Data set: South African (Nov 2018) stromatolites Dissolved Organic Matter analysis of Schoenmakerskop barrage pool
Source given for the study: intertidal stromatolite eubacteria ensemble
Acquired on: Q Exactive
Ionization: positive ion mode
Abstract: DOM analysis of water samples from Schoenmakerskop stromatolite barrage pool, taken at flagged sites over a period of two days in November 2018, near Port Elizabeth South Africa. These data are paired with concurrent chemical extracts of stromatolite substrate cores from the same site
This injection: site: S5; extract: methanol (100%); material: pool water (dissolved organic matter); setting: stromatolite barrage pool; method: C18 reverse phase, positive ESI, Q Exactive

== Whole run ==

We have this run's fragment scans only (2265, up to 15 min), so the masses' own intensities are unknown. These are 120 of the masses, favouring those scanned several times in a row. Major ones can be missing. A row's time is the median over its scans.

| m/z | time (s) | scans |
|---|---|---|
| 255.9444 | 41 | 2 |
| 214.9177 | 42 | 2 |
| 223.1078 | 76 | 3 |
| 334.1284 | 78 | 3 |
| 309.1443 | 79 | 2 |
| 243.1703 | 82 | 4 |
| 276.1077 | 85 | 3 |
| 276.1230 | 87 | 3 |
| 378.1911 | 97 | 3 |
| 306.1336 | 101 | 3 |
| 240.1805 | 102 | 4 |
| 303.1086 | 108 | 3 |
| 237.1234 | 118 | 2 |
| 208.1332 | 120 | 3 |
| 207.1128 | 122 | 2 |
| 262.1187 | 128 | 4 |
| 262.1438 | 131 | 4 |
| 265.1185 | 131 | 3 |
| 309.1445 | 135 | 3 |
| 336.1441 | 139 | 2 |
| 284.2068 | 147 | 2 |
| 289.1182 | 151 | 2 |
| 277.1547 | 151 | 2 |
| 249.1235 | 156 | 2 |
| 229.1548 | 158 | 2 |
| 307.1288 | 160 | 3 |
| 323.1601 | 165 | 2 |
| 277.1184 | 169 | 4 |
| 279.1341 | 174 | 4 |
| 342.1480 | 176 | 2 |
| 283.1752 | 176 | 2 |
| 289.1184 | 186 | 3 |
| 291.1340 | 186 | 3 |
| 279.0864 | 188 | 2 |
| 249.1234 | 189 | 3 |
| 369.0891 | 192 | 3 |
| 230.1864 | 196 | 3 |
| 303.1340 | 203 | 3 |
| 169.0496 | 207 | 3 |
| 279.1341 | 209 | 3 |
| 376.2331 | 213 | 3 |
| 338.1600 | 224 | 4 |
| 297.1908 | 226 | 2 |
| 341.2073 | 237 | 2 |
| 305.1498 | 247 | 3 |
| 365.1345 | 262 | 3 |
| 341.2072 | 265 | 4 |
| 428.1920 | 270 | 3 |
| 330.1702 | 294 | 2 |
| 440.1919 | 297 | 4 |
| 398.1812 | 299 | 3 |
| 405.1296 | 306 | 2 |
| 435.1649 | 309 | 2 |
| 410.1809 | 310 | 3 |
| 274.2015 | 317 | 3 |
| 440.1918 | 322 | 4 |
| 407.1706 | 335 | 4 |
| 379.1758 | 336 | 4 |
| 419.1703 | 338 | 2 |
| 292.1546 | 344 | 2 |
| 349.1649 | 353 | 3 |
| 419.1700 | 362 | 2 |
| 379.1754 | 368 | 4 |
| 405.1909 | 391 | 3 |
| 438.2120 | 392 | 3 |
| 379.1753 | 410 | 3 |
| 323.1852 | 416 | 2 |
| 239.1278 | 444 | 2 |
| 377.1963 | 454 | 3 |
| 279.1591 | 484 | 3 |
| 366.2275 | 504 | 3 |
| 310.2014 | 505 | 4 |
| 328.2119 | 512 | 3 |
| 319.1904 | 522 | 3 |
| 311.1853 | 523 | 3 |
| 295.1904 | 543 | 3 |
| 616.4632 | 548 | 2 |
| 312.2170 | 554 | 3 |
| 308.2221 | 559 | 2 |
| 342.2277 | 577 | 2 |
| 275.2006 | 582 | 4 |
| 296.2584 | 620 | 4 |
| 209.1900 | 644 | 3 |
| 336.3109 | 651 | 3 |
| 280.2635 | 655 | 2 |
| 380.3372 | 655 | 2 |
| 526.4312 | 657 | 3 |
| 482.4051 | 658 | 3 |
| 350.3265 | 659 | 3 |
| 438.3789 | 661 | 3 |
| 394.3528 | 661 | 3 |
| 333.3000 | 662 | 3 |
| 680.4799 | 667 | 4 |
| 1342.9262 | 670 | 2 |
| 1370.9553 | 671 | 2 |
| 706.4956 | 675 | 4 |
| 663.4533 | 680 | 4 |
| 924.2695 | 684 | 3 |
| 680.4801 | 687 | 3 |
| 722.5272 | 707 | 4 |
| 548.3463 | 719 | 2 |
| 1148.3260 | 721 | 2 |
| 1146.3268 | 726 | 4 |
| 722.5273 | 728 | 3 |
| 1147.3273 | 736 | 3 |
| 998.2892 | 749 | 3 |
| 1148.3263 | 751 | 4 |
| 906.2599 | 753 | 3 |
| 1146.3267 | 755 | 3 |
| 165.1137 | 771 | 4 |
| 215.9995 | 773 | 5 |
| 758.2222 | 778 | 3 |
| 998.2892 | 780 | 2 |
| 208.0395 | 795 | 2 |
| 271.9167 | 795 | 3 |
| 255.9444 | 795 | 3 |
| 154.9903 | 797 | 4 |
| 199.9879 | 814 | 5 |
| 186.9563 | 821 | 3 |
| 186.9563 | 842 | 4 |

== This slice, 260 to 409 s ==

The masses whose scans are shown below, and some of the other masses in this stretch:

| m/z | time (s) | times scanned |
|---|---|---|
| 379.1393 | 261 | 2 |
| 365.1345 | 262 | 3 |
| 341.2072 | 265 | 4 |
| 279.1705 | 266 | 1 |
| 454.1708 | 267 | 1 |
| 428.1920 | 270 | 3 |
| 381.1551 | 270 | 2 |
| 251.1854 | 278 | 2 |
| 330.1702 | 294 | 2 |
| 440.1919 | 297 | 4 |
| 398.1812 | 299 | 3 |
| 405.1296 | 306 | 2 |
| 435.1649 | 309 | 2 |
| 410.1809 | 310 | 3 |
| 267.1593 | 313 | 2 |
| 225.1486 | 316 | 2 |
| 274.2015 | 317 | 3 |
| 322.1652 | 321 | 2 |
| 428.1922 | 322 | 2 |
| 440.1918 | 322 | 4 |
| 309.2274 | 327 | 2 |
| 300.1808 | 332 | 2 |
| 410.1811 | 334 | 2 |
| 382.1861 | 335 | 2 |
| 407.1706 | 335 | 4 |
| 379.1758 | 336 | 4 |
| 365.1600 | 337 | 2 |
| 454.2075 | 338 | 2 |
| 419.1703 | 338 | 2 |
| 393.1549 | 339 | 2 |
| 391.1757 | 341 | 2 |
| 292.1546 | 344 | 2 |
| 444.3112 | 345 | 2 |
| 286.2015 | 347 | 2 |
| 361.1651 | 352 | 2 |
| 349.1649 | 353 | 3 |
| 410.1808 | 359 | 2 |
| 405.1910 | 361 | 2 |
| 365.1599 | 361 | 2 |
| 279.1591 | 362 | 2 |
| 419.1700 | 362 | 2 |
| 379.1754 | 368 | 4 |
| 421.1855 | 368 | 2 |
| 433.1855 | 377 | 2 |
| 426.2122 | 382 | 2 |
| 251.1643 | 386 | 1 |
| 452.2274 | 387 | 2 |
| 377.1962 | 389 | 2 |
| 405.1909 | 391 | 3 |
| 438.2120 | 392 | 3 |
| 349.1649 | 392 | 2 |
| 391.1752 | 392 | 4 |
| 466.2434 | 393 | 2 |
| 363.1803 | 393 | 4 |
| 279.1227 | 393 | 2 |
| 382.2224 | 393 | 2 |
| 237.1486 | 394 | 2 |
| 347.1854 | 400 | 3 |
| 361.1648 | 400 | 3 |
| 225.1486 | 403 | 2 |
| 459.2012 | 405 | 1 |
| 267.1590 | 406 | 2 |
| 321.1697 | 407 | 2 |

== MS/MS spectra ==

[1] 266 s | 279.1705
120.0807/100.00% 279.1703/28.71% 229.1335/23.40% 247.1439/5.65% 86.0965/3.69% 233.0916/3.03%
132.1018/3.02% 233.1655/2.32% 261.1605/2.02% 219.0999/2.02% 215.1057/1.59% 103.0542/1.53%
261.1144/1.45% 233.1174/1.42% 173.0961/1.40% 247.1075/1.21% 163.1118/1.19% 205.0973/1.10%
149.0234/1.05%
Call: [M+H]+ of C15H22N2O3; a weak lead is H-Phe-Leu-OH, CC(C)CC(NC(=O)C(N)Cc1ccccc1)C(=O)O or something close to it. Likely class: Carboxylic acids and derivatives.
Peaks:
120.0807 C8H10N+
229.1335 C14H17N2O+
247.1439 C14H19N2O2+ loss of CH4O
279.1703 precursor

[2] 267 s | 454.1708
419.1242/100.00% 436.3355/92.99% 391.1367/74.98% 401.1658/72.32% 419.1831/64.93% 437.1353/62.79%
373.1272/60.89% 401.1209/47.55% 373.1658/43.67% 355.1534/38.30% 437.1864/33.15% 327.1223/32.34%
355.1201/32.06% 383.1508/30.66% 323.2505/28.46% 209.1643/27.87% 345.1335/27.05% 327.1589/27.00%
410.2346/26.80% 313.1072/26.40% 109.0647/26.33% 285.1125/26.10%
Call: Tentative composition C21H28NO10+. This ion alone may not settle the call.

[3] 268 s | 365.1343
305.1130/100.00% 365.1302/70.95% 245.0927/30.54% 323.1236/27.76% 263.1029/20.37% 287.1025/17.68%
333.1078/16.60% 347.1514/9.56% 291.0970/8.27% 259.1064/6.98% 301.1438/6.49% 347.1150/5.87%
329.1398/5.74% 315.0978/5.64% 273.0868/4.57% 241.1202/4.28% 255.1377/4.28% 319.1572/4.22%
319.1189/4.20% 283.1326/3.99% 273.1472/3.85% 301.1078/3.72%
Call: Mass differences fit CH4O to 333.1078, C2H2O to 323.1236, C2H4O2 to 305.1130. Candidate ion formulas, none certain: C17H21N2O7+, score 0.63. The first would be C17H20N2O7 as [M+H]+. If C17H21N2O7+: assigned ions: 333.1078 C16H17N2O6+, 323.1236 C15H19N2O6+, 315.0978 C16H15N2O5+, 305.1130 C15H17N2O5+, 291.0970 C14H15N2O5+, 287.1025 C15H15N2O4+, 273.0868 C14H13N2O4+, 263.1029 C13H15N2O4+, 245.0927 C13H13N2O3+.

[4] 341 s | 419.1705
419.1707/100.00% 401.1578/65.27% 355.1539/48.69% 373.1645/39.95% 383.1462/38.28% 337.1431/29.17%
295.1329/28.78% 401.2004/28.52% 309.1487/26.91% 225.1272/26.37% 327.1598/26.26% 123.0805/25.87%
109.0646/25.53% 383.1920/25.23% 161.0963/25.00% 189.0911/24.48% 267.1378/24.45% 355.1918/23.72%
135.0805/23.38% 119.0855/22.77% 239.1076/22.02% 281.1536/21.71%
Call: Ion formula C22H27O8+; adduct and structure open.
Peaks:
109.0646 C7H9O+
119.0855 C9H11+
161.0963 C11H13O+
189.0911 C12H13O2+
225.1272 C16H17O+
267.1378 C18H19O2+
281.1536 C19H21O2+
295.1329 C19H19O3+
309.1487 C20H21O3+
327.1598 C20H23O4+ loss of C2H4O4
337.1431 C21H21O4+
355.1539 C21H23O5+ loss of CH2O2 + H2O
373.1645 C21H25O6+ loss of CH2O2
419.1707 precursor

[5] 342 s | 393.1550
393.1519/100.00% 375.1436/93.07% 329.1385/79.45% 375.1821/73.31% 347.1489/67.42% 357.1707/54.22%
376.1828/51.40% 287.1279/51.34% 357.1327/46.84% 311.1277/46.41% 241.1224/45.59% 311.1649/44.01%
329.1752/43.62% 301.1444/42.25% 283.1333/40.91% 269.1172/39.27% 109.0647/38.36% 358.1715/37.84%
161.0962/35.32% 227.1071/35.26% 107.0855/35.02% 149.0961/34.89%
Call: C20H25O8+; most likely C20H24O8 as [M+H]+. No structure assigned.
Peaks:
107.0855 C8H11+
109.0647 C7H9O+
149.0961 C10H13O+
161.0962 C11H13O+
227.1071 C15H15O2+
241.1224 C16H17O2+
269.1172 C17H17O3+
283.1333 C18H19O3+
287.1279 C17H19O4+
311.1277 C19H19O4+
329.1385 C19H21O5+ loss of CH2O2 + H2O
347.1489 C19H23O6+ loss of CH2O2
357.1327 C20H21O6+ loss of 2 H2O
375.1436 C20H23O7+ loss of H2O
393.1519 precursor

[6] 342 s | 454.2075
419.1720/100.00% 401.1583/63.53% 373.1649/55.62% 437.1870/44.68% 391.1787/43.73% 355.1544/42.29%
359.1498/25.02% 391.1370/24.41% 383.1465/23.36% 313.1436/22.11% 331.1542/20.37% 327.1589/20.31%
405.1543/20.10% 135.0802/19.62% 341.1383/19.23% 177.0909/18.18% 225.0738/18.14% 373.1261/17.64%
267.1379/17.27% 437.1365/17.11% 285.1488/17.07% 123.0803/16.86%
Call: C22H32NO9+; most likely C22H28O9 as [M+NH4]+. No structure assigned. Likely class: Prenol lipids.
Peaks:
177.0909 C11H13O2+
285.1488 C18H21O3+
313.1436 C19H21O4+
327.1589 C20H23O4+
331.1542 C19H23O5+
341.1383 C20H21O5+
355.1544 C21H23O5+
359.1498 C20H23O6+
373.1649 C21H25O6+
401.1583 C22H25O7+ loss of 2 H2O + NH3
405.1543 C21H25O8+

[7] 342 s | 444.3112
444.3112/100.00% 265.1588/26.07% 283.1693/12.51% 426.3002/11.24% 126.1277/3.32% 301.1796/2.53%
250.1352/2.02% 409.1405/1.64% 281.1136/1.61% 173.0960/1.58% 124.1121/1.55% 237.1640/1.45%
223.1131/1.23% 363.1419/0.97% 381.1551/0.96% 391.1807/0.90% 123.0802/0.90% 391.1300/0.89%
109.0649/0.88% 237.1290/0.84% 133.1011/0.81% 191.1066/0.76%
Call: C27H42NO4+; most likely C27H41NO4 as [M+H]+. No structure assigned. Likely class: Steroids and steroid derivatives.
Peaks:
124.1121 C8H14N+
126.1277 C8H16N+
173.0960 C12H13O+
237.1640 C18H21+
283.1693 C19H23O2+
301.1796 C19H25O3+
426.3002 C27H40NO3+ loss of H2O
444.3112 precursor

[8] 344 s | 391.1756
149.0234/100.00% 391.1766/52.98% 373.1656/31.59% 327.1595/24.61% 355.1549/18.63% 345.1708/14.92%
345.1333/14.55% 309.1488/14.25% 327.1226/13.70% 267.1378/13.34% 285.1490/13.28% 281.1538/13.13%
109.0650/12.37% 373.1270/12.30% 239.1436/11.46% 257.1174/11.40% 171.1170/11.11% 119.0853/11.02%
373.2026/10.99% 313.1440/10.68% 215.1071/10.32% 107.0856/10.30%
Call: C21H27O7+; most likely C21H26O7 as [M+H]+. No structure assigned.
Peaks:
107.0856 C8H11+
109.0650 C7H9O+
119.0853 C9H11+
149.0234 C8H5O3+
171.1170 C13H15+
215.1071 C14H15O2+
239.1436 C17H19O+
257.1174 C16H17O3+
267.1378 C18H19O2+
281.1538 C19H21O2+
285.1490 C18H21O3+
309.1488 C20H21O3+
313.1440 C19H21O4+ loss of C2H6O3
327.1226 C19H19O5+
327.1595 C20H23O4+ loss of CH2O2 + H2O
345.1333 C19H21O6+ loss of C2H6O
355.1549 C21H23O5+ loss of 2 H2O
391.1766 precursor
Structure candidates for C21H26O7 [M+H]+, most likely first:
Salvinorin B, COC(=O)C1CC(O)C(=O)C2C1(C)CCC1C(=O)OC(c3ccoc3)CC12C, p=24%
C=C1CC23CC1(O)CCC2C12C=COC(O1)C(C)(C(=O)OC)C2C3C(=O)OC, p=10%
CCOC(=O)C1CC(O)CC2C1C1CC3(OC(c4ccoc4)CC23C)C(=O)O1, p=6%
none of these, p=60%

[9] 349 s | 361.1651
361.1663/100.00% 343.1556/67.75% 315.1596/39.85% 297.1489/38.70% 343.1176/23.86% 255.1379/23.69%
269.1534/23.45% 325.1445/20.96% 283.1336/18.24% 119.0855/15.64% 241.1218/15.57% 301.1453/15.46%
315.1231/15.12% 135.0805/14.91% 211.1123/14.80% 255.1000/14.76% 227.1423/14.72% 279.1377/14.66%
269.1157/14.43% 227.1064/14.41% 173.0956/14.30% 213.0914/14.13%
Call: C20H25O6+; most likely C20H24O6 as [M+H]+. No structure assigned.
Peaks:
119.0855 C9H11+
173.0956 C12H13O+
211.1123 C15H15O+
213.0914 C14H13O2+
227.1064 C15H15O2+
227.1423 C16H19O+
241.1218 C16H17O2+
255.1379 C17H19O2+
269.1534 C18H21O2+ loss of C2H4O4
279.1377 C19H19O2+
283.1336 C18H19O3+ loss of C2H6O3
297.1489 C19H21O3+ loss of CH2O2 + H2O
315.1231 C18H19O5+ loss of C2H6O
315.1596 C19H23O4+ loss of CH2O2
361.1663 precursor

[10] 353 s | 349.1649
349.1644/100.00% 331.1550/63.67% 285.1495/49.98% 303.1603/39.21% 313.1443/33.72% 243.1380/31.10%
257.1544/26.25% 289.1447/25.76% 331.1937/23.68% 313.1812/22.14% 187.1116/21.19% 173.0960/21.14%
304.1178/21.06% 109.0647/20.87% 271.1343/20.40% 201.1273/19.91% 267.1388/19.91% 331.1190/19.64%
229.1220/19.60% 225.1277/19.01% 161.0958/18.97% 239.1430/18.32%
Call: C19H25O6+; most likely C19H24O6 as [M+H]+. No structure assigned.
Peaks:
109.0647 C7H9O+
161.0958 C11H13O+
173.0960 C12H13O+
187.1116 C13H15O+
201.1273 C14H17O+
225.1277 C16H17O+
229.1220 C15H17O2+
239.1430 C17H19O+
243.1380 C16H19O2+
257.1544 C17H21O2+ loss of C2H4O4
267.1388 C18H19O2+
313.1443 C19H21O4+ loss of 2 H2O
349.1644 precursor

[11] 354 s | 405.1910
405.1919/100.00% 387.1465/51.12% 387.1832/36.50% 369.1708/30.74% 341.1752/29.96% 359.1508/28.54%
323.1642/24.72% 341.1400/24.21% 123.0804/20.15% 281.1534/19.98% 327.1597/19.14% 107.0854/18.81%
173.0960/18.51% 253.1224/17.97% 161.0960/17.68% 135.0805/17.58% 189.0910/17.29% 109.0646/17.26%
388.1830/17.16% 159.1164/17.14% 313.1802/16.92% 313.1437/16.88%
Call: Ion formula C22H29O7+; adduct and structure open.
Peaks:
107.0854 C8H11+
109.0646 C7H9O+
159.1164 C12H15+
161.0960 C11H13O+
173.0960 C12H13O+
189.0910 C12H13O2+
253.1224 C17H17O2+
281.1534 C19H21O2+
313.1437 C19H21O4+ loss of C3H8O3
313.1802 C20H25O3+ loss of C2H4O4
323.1642 C21H23O3+
327.1597 C20H23O4+ loss of C2H6O3
341.1752 C21H25O4+ loss of CH2O2 + H2O
405.1919 precursor

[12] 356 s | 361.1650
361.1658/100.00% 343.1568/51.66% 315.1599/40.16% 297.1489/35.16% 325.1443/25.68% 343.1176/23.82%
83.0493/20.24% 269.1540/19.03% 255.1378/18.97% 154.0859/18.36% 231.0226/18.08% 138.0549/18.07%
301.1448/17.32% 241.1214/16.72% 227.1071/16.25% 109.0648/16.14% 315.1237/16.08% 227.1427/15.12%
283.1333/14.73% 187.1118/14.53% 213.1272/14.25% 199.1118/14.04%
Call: C20H25O6+; most likely C20H24O6 as [M+H]+. No structure assigned.
Peaks:
83.0493 C5H7O+
109.0648 C7H9O+
187.1118 C13H15O+
199.1118 C14H15O+
213.1272 C15H17O+
227.1071 C15H15O2+
227.1427 C16H19O+
241.1214 C16H17O2+
255.1378 C17H19O2+
269.1540 C18H21O2+ loss of C2H4O4
283.1333 C18H19O3+ loss of C2H6O3
297.1489 C19H21O3+ loss of CH2O2 + H2O
315.1599 C19H23O4+ loss of CH2O2
325.1443 C20H21O4+ loss of 2 H2O
361.1658 precursor

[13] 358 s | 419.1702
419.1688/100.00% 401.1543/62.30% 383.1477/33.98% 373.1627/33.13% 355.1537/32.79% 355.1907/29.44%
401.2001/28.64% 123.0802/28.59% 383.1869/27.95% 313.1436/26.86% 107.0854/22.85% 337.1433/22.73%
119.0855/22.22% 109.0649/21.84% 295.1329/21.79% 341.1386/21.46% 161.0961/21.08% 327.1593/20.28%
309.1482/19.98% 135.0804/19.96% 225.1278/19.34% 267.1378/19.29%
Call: Ion formula C22H27O8+; adduct and structure open.
Peaks:
107.0854 C8H11+
109.0649 C7H9O+
119.0855 C9H11+
161.0961 C11H13O+
225.1278 C16H17O+
267.1378 C18H19O2+
295.1329 C19H19O3+
309.1482 C20H21O3+
313.1436 C19H21O4+
327.1593 C20H23O4+ loss of C2H4O4
337.1433 C21H21O4+
341.1386 C20H21O5+ loss of C2H6O3
355.1537 C21H23O5+ loss of CH2O2 + H2O
383.1477 C22H23O6+ loss of 2 H2O
419.1688 precursor

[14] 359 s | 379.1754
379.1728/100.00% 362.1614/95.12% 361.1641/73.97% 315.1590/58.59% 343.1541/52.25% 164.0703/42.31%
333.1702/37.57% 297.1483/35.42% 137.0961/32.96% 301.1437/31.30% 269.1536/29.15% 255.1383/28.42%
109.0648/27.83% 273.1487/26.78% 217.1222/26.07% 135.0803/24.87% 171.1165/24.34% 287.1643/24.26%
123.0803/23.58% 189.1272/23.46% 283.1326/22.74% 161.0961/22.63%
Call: C20H27O7+; most likely C20H26O7 as [M+H]+. No structure assigned.
Peaks:
109.0648 C7H9O+
137.0961 C9H13O+
161.0961 C11H13O+
171.1165 C13H15+
189.1272 C13H17O+
217.1222 C14H17O2+
255.1383 C17H19O2+
269.1536 C18H21O2+
273.1487 C17H21O3+
283.1326 C18H19O3+
287.1643 C18H23O3+ loss of C2H4O4
297.1483 C19H21O3+
301.1437 C18H21O4+ loss of C2H6O3
315.1590 C19H23O4+ loss of CH2O2 + H2O
333.1702 C19H25O5+ loss of CH2O2
343.1541 C20H23O5+ loss of 2 H2O
361.1641 C20H25O6+ loss of H2O
379.1728 precursor

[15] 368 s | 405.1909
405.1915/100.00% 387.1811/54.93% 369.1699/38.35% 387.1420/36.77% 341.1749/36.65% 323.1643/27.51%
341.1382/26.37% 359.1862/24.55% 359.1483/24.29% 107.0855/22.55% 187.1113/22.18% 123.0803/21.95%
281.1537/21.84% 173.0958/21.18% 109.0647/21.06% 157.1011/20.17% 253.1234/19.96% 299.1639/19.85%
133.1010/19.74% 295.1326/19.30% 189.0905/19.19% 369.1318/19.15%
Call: C22H29O7+; most likely C22H28O7 as [M+H]+. No structure assigned.
Peaks:
107.0855 C8H11+
109.0647 C7H9O+
157.1011 C12H13+
173.0958 C12H13O+
187.1113 C13H15O+
189.0905 C12H13O2+
281.1537 C19H21O2+
295.1326 C19H19O3+
299.1639 C19H23O3+
323.1643 C21H23O3+
341.1382 C20H21O5+
341.1749 C21H25O4+ loss of CH2O2 + H2O
359.1483 C20H23O6+ loss of C2H6O
359.1862 C21H27O5+ loss of CH2O2
369.1699 C22H25O5+ loss of 2 H2O
387.1811 C22H27O6+ loss of H2O
405.1915 precursor
Structure candidates for C22H28O7 [M+H]+, most likely first:
COC1=CC(C)C2CC3OC(=O)CC4(O)C(C)=C(OC)C(=O)C(C2(C)C1=O)C34C, p=6%
COC1=CC(C)C2CC3OC(=O)CC4C(CO)=C(OC)C(=O)C(C2(C)C1=O)C34C, p=4%
none of these, p=90%

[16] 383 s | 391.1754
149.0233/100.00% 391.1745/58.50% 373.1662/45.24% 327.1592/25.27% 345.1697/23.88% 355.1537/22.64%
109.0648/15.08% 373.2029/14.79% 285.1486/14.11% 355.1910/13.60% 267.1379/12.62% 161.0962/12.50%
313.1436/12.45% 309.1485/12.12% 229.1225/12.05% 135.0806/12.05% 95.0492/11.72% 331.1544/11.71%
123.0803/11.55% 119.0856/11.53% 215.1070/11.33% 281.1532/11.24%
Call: C21H27O7+; most likely C21H26O7 as [M+H]+. No structure assigned.
Peaks:
95.0492 C6H7O+
109.0648 C7H9O+
119.0856 C9H11+
149.0233 C8H5O3+
161.0962 C11H13O+
215.1070 C14H15O2+
229.1225 C15H17O2+
267.1379 C18H19O2+
281.1532 C19H21O2+
285.1486 C18H21O3+
309.1485 C20H21O3+
313.1436 C19H21O4+ loss of C2H6O3
327.1592 C20H23O4+ loss of CH2O2 + H2O
331.1544 C19H23O5+ loss of C2H4O2
345.1697 C20H25O5+ loss of CH2O2
355.1537 C21H23O5+ loss of 2 H2O
391.1745 precursor
Structure candidates for C21H26O7 [M+H]+, most likely first:
Salvinorin B, COC(=O)C1CC(O)C(=O)C2C1(C)CCC1C(=O)OC(c3ccoc3)CC12C, p=18%
none of these, p=82%

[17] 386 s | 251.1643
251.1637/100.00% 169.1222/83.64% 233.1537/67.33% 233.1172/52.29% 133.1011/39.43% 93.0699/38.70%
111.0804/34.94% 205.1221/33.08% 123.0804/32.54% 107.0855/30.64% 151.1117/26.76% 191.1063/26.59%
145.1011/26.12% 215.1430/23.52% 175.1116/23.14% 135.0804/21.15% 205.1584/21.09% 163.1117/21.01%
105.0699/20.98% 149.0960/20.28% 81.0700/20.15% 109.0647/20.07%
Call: C15H23O3+; most likely C15H22O3 as [M+H]+. No structure assigned.
Peaks:
81.0700 C6H9+
93.0699 C7H9+
105.0699 C8H9+
107.0855 C8H11+
109.0647 C7H9O+
111.0804 C7H11O+
145.1011 C11H13+
149.0960 C10H13O+
151.1117 C10H15O+
163.1117 C11H15O+ loss of C4H8O2
169.1222 C10H17O2+ loss of C5H6O
175.1116 C12H15O+ loss of C3H8O2
191.1063 C12H15O2+ loss of C3H8O
205.1221 C13H17O2+ loss of C2H6O
205.1584 C14H21O+ loss of CH2O2
215.1430 C15H19O+ loss of 2 H2O
233.1537 C15H21O2+ loss of H2O
251.1637 precursor

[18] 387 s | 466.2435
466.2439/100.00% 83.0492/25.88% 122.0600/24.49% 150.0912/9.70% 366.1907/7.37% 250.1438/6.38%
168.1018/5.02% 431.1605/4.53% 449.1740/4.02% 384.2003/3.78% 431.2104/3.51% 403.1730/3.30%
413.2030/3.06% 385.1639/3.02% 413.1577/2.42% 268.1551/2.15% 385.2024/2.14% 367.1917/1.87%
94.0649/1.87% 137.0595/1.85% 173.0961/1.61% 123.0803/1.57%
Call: Tentative composition C24H36NO8+.
Peaks:
83.0492 C5H7O+
94.0649 C6H8N+
122.0600 C7H8NO+
137.0595 C8H9O2+
150.0912 C9H12NO+
168.1018 C9H14NO2+
173.0961 C12H13O+
250.1438 C14H20NO3+
268.1551 C14H22NO4+
366.1907 C19H28NO6+
384.2003 C19H30NO7+ loss of C5H6O
385.1639 C22H25O6+
413.2030 C20H31NO8+•
466.2439 precursor

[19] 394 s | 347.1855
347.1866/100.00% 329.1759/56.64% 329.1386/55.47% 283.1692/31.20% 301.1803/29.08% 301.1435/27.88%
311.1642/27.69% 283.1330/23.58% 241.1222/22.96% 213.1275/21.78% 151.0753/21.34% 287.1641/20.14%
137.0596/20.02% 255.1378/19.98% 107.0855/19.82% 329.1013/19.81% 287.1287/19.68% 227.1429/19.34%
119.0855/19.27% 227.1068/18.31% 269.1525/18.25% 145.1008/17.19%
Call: Ion formula C20H27O5+; adduct and structure open.
Peaks:
107.0855 C8H11+
119.0855 C9H11+
137.0596 C8H9O2+
145.1008 C11H13+
151.0753 C9H11O2+
213.1275 C15H17O+
227.1068 C15H15O2+
227.1429 C16H19O+
241.1222 C16H17O2+
255.1378 C17H19O2+ loss of C3H8O3
269.1525 C18H21O2+ loss of C2H6O3
283.1330 C18H19O3+
283.1692 C19H23O2+ loss of CH2O2 + H2O
287.1641 C18H23O3+ loss of C2H4O2
301.1435 C18H21O4+ loss of C2H6O
301.1803 C19H25O3+ loss of CH2O2
311.1642 C20H23O3+ loss of 2 H2O
347.1866 precursor

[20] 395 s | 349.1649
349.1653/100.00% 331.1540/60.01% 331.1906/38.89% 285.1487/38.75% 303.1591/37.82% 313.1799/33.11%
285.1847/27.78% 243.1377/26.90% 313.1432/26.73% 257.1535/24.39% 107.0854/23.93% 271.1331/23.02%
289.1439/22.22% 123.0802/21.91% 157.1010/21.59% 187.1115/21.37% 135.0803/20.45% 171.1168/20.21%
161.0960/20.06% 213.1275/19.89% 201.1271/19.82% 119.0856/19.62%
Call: C19H25O6+; most likely C19H24O6 as [M+H]+. No structure assigned.
Peaks:
107.0854 C8H11+
119.0856 C9H11+
157.1010 C12H13+
161.0960 C11H13O+
171.1168 C13H15+
187.1115 C13H15O+
201.1271 C14H17O+
213.1275 C15H17O+
243.1377 C16H19O2+
257.1535 C17H21O2+ loss of C2H4O4
271.1331 C17H19O3+ loss of C2H6O3
285.1487 C18H21O3+ loss of CH2O2 + H2O
289.1439 C17H21O4+ loss of C2H4O2
303.1591 C18H23O4+ loss of CH2O2
313.1432 C19H21O4+ loss of 2 H2O
331.1540 C19H23O5+ loss of H2O
349.1653 precursor

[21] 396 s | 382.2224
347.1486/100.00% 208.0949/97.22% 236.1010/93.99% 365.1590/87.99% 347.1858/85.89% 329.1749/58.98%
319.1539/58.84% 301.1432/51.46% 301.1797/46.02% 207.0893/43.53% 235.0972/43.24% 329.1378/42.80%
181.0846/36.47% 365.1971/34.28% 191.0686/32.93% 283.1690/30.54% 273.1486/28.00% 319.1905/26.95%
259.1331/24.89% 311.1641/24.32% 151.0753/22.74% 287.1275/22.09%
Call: Ion formula C20H32NO6+; adduct and structure open.
Peaks:
151.0753 C9H11O2+
207.0893 C11H13NO3+•
235.0972 C13H15O4+
273.1486 C17H21O3+
283.1690 C19H23O2+
287.1275 C17H19O4+
301.1432 C18H21O4+
301.1797 C19H25O3+
311.1641 C20H23O3+
319.1539 C18H23O5+
319.1905 C19H27O4+ loss of CH5NO2
329.1749 C20H25O4+ loss of 2 H2O + NH3
347.1858 C20H27O5+ loss of H2O + NH3

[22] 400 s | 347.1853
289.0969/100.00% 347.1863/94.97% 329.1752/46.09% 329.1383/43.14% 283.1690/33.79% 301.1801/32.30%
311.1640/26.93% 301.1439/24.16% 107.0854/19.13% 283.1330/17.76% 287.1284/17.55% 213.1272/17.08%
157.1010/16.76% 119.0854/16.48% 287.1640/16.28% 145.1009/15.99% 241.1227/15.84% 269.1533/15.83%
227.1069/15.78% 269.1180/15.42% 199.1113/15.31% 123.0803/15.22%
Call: Ion formula C20H27O5+; adduct and structure open.
Peaks:
107.0854 C8H11+
119.0854 C9H11+
145.1009 C11H13+
157.1010 C12H13+
199.1113 C14H15O+
213.1272 C15H17O+
227.1069 C15H15O2+
241.1227 C16H17O2+
269.1180 C17H17O3+
269.1533 C18H21O2+ loss of C2H6O3
283.1330 C18H19O3+
283.1690 C19H23O2+ loss of CH2O2 + H2O
287.1284 C17H19O4+ loss of C3H8O
287.1640 C18H23O3+ loss of C2H4O2
301.1439 C18H21O4+ loss of C2H6O
301.1801 C19H25O3+ loss of CH2O2
311.1640 C20H23O3+ loss of 2 H2O
329.1752 C20H25O4+ loss of H2O
347.1863 precursor

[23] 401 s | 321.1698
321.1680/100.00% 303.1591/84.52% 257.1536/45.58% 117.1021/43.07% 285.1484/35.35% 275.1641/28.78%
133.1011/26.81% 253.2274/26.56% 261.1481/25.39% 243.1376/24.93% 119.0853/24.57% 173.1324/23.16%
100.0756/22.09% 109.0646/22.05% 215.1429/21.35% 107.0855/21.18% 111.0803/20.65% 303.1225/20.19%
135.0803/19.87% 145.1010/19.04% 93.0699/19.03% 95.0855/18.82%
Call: C18H25O5+; most likely C18H24O5 as [M+H]+. No structure assigned.
Peaks:
93.0699 C7H9+
95.0855 C7H11+
107.0855 C8H11+
109.0646 C7H9O+
111.0803 C7H11O+
119.0853 C9H11+
145.1010 C11H13+
173.1324 C13H17+
215.1429 C15H19O+
243.1376 C16H19O2+ loss of C2H6O3
257.1536 C17H21O2+ loss of CH2O2 + H2O
261.1481 C16H21O3+ loss of C2H4O2
275.1641 C17H23O3+ loss of CH2O2
285.1484 C18H21O3+ loss of 2 H2O
303.1591 C18H23O4+ loss of H2O
321.1680 precursor

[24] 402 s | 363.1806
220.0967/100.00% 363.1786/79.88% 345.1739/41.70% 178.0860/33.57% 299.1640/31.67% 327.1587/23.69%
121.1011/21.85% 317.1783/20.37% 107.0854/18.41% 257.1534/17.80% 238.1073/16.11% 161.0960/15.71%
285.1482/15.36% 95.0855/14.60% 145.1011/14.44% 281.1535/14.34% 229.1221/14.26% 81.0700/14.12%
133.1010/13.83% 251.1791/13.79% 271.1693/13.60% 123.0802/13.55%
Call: C20H27O6+; most likely C20H26O6 as [M+H]+. No structure assigned.
Peaks:
81.0700 C6H9+
95.0855 C7H11+
107.0854 C8H11+
145.1011 C11H13+
161.0960 C11H13O+
229.1221 C15H17O2+
251.1791 C19H23+
257.1534 C17H21O2+
271.1693 C18H23O2+ loss of C2H4O4
281.1535 C19H21O2+
285.1482 C18H21O3+ loss of C2H6O3
299.1640 C19H23O3+ loss of CH2O2 + H2O
327.1587 C20H23O4+ loss of 2 H2O
363.1786 precursor

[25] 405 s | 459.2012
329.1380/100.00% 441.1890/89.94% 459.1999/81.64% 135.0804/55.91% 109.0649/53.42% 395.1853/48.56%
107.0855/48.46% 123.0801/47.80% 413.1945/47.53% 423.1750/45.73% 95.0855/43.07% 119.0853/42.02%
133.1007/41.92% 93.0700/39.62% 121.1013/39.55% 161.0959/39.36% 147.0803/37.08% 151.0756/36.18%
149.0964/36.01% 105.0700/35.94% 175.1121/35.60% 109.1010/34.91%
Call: Tentative composition C25H31O8+.
Peaks:
93.0700 C7H9+
95.0855 C7H11+
105.0700 C8H9+
107.0855 C8H11+
109.0649 C7H9O+
109.1010 C8H13+
119.0853 C9H11+
147.0803 C10H11O+
149.0964 C10H13O+
151.0756 C9H11O2+
161.0959 C11H13O+
175.1121 C12H15O+
329.1380 C19H21O5+
395.1853 C24H27O5+ loss of CH2O2 + H2O
413.1945 C24H29O6+ loss of CH2O2
459.1999 precursor

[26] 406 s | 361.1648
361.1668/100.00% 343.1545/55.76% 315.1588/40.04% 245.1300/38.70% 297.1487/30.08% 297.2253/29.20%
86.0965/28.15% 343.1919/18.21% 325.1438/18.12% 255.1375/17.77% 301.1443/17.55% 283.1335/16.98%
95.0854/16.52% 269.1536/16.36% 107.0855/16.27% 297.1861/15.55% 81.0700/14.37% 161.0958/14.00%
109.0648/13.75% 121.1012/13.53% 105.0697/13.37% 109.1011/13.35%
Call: Mass differences fit H2O to 343.1545, 2 H2O to 325.1438, CH2O2 to 315.1588, CH2O2 + H2O to 297.1487. Low-mass fragments fit 109.1011 C8H13+, 109.0648 C7H9O+, 107.0855 C8H11+, 105.0697 C8H9+, 95.0854 C7H11+, 86.0965 C5H12N+, 81.0700 C6H9+.

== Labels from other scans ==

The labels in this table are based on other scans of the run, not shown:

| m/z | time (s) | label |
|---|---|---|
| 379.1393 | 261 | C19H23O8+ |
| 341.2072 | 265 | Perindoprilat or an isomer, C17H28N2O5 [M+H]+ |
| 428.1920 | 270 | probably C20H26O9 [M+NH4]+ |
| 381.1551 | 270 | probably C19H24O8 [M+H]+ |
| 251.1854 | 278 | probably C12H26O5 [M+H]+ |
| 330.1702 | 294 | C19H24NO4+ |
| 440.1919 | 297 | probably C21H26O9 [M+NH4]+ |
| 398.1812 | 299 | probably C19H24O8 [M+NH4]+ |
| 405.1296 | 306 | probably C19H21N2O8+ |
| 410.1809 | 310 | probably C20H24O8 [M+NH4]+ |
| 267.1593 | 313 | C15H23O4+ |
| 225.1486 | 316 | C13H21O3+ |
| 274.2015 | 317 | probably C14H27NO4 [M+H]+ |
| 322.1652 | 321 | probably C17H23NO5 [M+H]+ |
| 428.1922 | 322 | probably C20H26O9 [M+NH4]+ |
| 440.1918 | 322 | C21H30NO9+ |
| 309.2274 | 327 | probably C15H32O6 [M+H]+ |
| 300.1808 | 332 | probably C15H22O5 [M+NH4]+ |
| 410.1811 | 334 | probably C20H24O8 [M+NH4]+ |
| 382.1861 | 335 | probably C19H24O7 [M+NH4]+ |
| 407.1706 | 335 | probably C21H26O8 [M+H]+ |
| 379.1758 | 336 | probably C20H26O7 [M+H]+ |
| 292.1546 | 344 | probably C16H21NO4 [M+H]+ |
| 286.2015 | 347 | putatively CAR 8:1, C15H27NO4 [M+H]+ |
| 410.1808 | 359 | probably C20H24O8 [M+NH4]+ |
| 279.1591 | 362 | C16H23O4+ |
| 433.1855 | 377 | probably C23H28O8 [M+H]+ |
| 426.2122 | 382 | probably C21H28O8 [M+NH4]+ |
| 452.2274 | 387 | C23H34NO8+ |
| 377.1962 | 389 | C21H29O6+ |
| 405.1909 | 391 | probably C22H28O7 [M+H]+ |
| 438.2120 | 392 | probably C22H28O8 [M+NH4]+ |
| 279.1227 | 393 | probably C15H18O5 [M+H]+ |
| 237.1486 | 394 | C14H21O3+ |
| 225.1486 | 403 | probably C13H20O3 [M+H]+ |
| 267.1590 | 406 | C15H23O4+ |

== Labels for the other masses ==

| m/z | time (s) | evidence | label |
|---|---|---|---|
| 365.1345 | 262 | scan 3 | not assigned |
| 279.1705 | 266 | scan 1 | tentatively H-Phe-Leu-OH or an isomer, C15H22N2O3 [M+H]+ |
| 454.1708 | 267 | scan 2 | tentatively C21H28NO10+ |
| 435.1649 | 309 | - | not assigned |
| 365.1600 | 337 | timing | probably [M+H]+ of the molecule that gives 382.1861 (C19H24O7) |
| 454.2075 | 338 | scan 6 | probably C22H28O9 [M+NH4]+ |
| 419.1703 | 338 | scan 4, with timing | probably [M+H-H2O]+ of the molecule that gives 454.2075 (C22H28O9) |
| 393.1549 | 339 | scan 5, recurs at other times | probably C20H24O8 [M+H]+ (perhaps background, or a peak's tail) |
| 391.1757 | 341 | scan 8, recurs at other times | probably C21H26O7 [M+H]+ (perhaps background, or a peak's tail) |
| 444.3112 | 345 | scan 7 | probably C27H41NO4 [M+H]+ |
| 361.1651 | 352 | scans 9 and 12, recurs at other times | probably C20H24O6 [M+H]+ (perhaps background, or a peak's tail) |
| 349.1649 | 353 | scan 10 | probably C19H24O6 [M+H]+ |
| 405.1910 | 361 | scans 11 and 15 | probably C22H28O7 [M+H]+ |
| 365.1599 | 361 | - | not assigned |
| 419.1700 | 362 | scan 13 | C22H27O8+ |
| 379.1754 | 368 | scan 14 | probably C20H26O7 [M+H]+ |
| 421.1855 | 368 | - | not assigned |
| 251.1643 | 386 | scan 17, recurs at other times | probably C15H22O3 [M+H]+ (perhaps background, or a peak's tail) |
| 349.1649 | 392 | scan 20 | probably C19H24O6 [M+H]+ |
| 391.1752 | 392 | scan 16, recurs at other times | probably C21H26O7 [M+H]+ (perhaps background, or a peak's tail) |
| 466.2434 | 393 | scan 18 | tentatively C24H36NO8+ |
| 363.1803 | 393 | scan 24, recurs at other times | probably C20H26O6 [M+H]+ (perhaps background, or a peak's tail) |
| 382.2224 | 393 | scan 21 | C20H32NO6+ |
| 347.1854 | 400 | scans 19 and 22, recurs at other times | C20H27O5+ (perhaps background, or a peak's tail) |
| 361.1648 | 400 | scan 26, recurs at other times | not assigned (perhaps background, or a peak's tail) |
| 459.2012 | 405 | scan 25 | tentatively C25H31O8+ |
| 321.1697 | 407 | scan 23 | probably C18H24O5 [M+H]+ |

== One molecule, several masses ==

- At 335 s, 2 masses probably come from one molecule, C19H24O7: 382.1861 [M+NH4]+ and 365.1600 [M+H]+.
- At 338 s, 2 masses probably come from one molecule, C22H28O9: 454.2075 [M+NH4]+ and 419.1703 [M+H-H2O]+.